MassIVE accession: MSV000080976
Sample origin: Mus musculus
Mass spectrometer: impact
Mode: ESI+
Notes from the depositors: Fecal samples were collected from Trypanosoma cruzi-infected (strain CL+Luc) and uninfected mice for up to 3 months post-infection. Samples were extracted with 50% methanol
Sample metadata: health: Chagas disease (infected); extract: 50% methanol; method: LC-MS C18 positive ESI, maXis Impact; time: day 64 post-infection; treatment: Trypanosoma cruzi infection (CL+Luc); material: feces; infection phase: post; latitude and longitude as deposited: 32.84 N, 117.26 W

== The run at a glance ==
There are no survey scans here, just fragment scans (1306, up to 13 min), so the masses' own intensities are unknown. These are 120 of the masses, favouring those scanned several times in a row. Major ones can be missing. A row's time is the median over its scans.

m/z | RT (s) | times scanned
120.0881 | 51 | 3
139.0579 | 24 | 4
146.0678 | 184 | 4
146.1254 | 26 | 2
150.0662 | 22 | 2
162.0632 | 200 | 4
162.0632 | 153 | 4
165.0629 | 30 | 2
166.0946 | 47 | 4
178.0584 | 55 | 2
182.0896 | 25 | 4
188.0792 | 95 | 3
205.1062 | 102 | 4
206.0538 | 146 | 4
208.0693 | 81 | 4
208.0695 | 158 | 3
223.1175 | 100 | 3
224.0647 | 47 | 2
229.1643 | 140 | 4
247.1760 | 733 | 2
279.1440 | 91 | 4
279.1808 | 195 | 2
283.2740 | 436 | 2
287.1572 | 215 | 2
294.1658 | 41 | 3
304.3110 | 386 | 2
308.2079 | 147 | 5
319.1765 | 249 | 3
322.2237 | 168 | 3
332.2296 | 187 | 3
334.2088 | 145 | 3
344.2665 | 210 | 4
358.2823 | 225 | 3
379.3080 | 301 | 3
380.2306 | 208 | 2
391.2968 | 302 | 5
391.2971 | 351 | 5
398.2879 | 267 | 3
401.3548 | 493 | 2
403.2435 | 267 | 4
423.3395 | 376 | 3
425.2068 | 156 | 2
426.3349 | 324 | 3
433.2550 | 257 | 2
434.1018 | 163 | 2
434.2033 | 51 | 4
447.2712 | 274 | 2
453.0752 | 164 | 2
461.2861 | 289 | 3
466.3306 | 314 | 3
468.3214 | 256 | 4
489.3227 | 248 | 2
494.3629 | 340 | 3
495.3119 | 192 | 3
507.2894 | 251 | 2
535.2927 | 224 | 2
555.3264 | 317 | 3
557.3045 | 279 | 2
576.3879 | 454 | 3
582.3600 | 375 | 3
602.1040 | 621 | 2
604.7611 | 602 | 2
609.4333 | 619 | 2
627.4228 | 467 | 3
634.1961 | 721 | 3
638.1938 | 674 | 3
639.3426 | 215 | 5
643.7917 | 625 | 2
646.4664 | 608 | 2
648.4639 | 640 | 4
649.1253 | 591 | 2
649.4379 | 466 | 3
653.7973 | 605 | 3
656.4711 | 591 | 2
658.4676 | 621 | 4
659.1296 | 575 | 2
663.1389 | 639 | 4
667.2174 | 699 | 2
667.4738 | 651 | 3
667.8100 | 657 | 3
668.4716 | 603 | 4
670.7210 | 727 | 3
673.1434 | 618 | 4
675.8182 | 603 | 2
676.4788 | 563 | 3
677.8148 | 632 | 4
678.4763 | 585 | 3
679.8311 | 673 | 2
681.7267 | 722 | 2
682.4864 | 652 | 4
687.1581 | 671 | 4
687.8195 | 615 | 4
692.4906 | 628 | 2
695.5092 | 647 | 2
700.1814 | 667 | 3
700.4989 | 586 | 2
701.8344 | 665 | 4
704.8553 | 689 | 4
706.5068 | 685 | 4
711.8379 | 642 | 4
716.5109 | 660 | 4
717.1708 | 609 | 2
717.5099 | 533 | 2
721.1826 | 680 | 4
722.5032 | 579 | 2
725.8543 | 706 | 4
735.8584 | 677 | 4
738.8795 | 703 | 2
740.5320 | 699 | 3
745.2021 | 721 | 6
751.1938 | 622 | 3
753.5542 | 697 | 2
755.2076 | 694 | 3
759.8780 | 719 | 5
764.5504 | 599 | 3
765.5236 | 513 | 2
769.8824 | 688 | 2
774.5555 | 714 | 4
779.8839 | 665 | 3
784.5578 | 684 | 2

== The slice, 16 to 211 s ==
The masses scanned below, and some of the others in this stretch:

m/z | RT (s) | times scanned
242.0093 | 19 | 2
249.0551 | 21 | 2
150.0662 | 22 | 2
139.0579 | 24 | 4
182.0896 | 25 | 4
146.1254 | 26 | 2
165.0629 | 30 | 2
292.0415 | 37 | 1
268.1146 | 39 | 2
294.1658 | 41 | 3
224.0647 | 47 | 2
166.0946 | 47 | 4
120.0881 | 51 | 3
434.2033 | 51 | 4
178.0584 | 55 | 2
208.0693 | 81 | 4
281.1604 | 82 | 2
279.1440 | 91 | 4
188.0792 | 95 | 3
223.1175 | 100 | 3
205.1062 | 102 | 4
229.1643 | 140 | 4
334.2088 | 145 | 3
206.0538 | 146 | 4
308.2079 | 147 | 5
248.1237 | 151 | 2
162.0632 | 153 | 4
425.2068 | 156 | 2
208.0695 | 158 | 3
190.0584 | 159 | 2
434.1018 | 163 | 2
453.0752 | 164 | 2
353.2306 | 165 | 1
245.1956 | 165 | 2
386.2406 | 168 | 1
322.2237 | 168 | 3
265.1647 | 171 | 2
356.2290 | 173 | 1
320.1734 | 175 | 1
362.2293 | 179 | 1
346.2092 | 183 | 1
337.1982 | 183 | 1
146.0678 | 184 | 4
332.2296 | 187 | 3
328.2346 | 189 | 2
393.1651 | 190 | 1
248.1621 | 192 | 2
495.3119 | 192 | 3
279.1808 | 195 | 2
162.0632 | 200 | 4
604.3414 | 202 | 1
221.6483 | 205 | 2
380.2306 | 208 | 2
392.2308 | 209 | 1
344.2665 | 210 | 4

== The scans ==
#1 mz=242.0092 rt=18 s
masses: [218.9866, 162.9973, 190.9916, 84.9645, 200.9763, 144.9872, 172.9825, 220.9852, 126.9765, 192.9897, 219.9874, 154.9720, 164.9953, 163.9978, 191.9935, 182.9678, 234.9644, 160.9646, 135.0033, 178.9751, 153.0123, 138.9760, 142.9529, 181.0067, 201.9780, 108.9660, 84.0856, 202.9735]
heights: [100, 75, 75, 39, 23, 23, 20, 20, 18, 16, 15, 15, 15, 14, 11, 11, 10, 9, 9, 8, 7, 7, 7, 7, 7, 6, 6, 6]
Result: Likely inorganic or metal-containing ion. (p = 0.80)

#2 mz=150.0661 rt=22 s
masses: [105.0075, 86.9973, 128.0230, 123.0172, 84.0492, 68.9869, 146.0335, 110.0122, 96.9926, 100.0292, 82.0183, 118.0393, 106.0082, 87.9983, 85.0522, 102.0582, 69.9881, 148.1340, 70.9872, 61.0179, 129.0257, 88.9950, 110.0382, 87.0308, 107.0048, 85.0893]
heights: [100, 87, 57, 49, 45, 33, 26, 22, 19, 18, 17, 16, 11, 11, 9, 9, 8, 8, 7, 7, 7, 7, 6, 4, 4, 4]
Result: Neutral losses: CH4O to 118.0393, C2H7N to 105.0075. No formula scored well. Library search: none.

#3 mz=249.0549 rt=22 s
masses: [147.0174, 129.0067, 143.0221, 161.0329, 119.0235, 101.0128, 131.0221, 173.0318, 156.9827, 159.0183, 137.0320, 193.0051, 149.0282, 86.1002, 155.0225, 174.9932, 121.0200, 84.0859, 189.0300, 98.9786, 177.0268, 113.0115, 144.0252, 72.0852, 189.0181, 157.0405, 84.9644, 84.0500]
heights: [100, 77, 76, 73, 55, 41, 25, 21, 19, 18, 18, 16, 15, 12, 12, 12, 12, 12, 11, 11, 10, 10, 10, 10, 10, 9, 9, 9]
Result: Formula candidates: C8H13N2O5S+, score 0.24. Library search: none.

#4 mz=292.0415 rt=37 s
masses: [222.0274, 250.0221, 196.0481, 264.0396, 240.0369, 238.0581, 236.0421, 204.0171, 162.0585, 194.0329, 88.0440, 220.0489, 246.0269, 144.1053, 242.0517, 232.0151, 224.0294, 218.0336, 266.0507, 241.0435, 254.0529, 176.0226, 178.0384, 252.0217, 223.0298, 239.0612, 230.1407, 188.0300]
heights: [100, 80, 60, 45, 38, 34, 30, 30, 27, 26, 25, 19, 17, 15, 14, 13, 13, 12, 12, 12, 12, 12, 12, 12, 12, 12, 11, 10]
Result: Likely metal adduct ion. (p = 0.63)

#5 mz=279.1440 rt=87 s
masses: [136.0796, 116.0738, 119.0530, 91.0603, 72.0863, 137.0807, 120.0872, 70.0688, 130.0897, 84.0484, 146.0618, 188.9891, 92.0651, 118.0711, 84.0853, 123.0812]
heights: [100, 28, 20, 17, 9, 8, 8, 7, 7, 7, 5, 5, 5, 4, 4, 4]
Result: Best ion formula, uncertain: C12H23O7+. This spectrum alone may not be enough to confirm it. Some main peaks are unassigned, so the spectrum may be mixed.

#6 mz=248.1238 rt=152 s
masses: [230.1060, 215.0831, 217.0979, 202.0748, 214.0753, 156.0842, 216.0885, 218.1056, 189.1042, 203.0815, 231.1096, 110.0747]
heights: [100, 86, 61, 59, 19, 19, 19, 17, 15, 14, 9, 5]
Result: Likely metal adduct ion. (p = 0.51)

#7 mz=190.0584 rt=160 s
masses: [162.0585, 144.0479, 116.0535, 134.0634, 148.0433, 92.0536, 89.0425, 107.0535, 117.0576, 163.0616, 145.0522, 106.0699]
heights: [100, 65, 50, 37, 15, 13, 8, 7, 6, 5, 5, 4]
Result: Likely aluminium adduct ion: AlC10H11O2+. (p = 0.58)

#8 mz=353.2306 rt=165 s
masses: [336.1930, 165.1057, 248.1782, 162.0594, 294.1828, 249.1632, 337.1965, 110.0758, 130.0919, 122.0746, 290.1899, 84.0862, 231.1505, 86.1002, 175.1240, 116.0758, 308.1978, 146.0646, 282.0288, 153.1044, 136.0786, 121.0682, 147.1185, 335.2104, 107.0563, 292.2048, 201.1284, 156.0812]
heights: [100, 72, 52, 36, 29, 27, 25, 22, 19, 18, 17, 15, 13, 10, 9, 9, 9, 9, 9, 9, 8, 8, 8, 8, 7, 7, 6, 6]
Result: No formula scored well. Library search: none.

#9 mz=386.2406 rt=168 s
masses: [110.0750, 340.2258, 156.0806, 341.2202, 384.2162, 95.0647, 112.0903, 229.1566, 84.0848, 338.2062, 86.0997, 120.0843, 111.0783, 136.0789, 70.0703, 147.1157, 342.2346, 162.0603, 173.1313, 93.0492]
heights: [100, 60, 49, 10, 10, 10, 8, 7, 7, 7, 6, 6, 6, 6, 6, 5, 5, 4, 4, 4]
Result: Best ion formula, uncertain: C17H32N5O5+. This ion alone may not settle the call.

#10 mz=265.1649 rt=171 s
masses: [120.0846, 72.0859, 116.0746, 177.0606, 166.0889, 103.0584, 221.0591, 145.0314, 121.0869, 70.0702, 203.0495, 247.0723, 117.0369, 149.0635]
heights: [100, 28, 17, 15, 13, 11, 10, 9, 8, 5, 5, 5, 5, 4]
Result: Best ion formula, uncertain: C13H21N4O2+. This spectrum alone may not be enough to confirm it. Some main peaks are unassigned, so the spectrum may be mixed.

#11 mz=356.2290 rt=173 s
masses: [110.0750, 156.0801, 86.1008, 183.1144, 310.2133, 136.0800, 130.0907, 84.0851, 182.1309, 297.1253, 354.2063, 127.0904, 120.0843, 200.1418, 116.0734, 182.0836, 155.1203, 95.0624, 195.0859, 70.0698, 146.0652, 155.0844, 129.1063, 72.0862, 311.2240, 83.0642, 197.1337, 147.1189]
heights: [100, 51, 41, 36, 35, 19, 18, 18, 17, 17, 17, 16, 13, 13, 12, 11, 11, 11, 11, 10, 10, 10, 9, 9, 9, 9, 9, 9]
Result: Best ion formula, uncertain: C15H34NO8+. This spectrum alone may not be enough to confirm it. Some main peaks are unassigned, so the spectrum may be mixed.

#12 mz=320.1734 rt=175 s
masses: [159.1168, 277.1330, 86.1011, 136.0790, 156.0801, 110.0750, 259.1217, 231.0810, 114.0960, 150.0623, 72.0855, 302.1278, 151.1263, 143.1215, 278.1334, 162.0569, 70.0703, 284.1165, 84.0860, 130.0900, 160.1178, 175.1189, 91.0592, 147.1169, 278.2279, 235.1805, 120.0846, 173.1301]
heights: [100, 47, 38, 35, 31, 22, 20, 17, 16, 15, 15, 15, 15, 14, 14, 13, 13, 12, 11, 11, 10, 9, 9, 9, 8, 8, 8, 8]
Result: Best ion formula, uncertain: C15H22N5O3+. This spectrum alone may not be enough to confirm it. Some main peaks are unassigned, so the spectrum may be mixed.

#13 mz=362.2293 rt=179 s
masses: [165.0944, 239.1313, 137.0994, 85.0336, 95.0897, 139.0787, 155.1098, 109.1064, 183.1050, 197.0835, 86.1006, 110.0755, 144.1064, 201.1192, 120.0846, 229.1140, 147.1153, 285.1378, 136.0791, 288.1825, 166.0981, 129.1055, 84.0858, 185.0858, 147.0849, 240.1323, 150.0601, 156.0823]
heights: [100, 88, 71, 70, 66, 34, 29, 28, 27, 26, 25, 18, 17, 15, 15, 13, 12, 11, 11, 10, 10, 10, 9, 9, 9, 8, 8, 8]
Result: No formula scored well. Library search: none.

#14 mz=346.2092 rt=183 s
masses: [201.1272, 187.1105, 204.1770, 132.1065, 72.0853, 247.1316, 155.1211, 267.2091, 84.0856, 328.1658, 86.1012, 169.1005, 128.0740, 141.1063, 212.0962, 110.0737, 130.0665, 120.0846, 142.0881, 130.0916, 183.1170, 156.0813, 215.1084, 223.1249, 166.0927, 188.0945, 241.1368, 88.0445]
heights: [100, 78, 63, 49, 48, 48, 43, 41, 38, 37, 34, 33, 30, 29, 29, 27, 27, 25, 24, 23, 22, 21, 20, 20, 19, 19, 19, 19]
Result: No formula scored well. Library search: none.

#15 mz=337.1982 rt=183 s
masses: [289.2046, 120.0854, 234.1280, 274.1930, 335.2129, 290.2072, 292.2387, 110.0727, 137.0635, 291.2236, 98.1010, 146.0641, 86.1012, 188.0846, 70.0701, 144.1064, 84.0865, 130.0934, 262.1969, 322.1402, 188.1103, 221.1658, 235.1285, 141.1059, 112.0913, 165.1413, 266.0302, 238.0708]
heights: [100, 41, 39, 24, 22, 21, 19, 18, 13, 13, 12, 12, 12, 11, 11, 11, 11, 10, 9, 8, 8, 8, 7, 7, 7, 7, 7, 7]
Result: Likely calcium adduct ion: CaC14H35NO3S+. (p = 0.59)

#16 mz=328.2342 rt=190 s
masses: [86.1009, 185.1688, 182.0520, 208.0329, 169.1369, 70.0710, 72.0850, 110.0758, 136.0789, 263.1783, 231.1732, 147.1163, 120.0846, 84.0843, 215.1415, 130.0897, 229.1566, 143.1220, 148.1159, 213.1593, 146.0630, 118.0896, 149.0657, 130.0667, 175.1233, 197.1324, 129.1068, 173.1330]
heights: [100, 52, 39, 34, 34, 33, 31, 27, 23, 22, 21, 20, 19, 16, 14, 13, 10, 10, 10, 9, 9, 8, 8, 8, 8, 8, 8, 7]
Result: Best ion formula, uncertain: C14H34NO7+. This spectrum alone may not be enough to confirm it. Some main peaks are unassigned, so the spectrum may be mixed.

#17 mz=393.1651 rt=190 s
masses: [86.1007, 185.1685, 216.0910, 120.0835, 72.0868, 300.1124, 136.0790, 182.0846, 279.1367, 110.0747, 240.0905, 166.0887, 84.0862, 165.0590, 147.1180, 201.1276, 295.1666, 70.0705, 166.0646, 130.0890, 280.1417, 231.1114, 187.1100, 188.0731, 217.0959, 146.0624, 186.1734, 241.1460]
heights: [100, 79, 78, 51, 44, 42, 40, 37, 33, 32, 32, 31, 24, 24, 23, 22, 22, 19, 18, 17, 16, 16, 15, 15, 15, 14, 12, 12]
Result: Neutral losses: C6H10O5 to 231.1114. No formula scored well. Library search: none.

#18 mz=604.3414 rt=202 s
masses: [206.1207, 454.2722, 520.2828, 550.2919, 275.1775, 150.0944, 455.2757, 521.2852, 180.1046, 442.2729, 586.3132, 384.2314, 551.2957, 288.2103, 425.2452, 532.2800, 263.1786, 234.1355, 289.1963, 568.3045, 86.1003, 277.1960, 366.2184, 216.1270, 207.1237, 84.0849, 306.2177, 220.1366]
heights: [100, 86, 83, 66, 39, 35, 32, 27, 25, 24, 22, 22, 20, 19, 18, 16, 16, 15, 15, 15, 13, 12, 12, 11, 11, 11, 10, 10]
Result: Formula candidates: C32H50N3O6S+, score 0.10. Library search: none.

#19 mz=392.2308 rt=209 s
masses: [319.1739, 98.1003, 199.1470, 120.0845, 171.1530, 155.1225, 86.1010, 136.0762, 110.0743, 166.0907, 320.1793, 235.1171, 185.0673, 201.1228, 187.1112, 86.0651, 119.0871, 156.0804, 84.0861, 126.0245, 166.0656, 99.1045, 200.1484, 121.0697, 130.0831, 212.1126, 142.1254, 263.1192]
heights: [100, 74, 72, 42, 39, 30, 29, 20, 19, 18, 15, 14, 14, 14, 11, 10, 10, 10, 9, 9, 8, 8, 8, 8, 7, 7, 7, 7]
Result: No formula scored well. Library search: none.

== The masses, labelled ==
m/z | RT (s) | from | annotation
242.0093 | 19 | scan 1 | probably an inorganic or metal-containing ion
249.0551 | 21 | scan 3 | unlabelled
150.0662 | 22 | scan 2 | unlabelled
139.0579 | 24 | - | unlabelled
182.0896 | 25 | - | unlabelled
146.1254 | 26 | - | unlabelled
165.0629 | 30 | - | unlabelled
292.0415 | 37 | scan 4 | probably a metal adduct ion
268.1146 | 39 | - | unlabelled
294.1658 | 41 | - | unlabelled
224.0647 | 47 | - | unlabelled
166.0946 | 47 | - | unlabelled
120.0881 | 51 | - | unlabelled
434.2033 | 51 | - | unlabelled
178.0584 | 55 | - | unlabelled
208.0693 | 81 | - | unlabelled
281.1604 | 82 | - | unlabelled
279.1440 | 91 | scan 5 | tentatively C12H23O7+ (the spectrum may be mixed)
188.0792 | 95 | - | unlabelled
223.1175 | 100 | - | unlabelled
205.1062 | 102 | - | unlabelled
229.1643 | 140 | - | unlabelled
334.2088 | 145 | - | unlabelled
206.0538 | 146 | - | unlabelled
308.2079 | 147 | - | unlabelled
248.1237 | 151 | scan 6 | probably a metal adduct ion
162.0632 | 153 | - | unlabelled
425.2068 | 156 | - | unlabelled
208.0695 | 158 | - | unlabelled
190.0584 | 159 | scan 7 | probably an aluminium adduct ion
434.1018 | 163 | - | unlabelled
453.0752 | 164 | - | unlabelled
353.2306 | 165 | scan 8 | unlabelled
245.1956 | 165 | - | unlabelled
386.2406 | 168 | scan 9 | tentatively C17H32N5O5+
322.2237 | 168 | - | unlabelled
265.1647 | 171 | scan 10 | tentatively C13H21N4O2+ (the spectrum may be mixed)
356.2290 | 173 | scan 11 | tentatively C15H34NO8+ (the spectrum may be mixed)
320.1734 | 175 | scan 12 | tentatively C15H22N5O3+ (the spectrum may be mixed)
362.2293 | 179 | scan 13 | unlabelled
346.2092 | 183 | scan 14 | unlabelled
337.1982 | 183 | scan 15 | probably a calcium adduct ion
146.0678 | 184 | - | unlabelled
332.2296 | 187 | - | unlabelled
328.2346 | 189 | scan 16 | tentatively C14H34NO7+ (the spectrum may be mixed)
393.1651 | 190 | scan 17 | unlabelled
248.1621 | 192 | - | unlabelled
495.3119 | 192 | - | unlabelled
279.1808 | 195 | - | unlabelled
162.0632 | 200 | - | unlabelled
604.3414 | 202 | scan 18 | unlabelled
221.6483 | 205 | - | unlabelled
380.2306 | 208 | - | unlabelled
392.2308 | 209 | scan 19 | unlabelled
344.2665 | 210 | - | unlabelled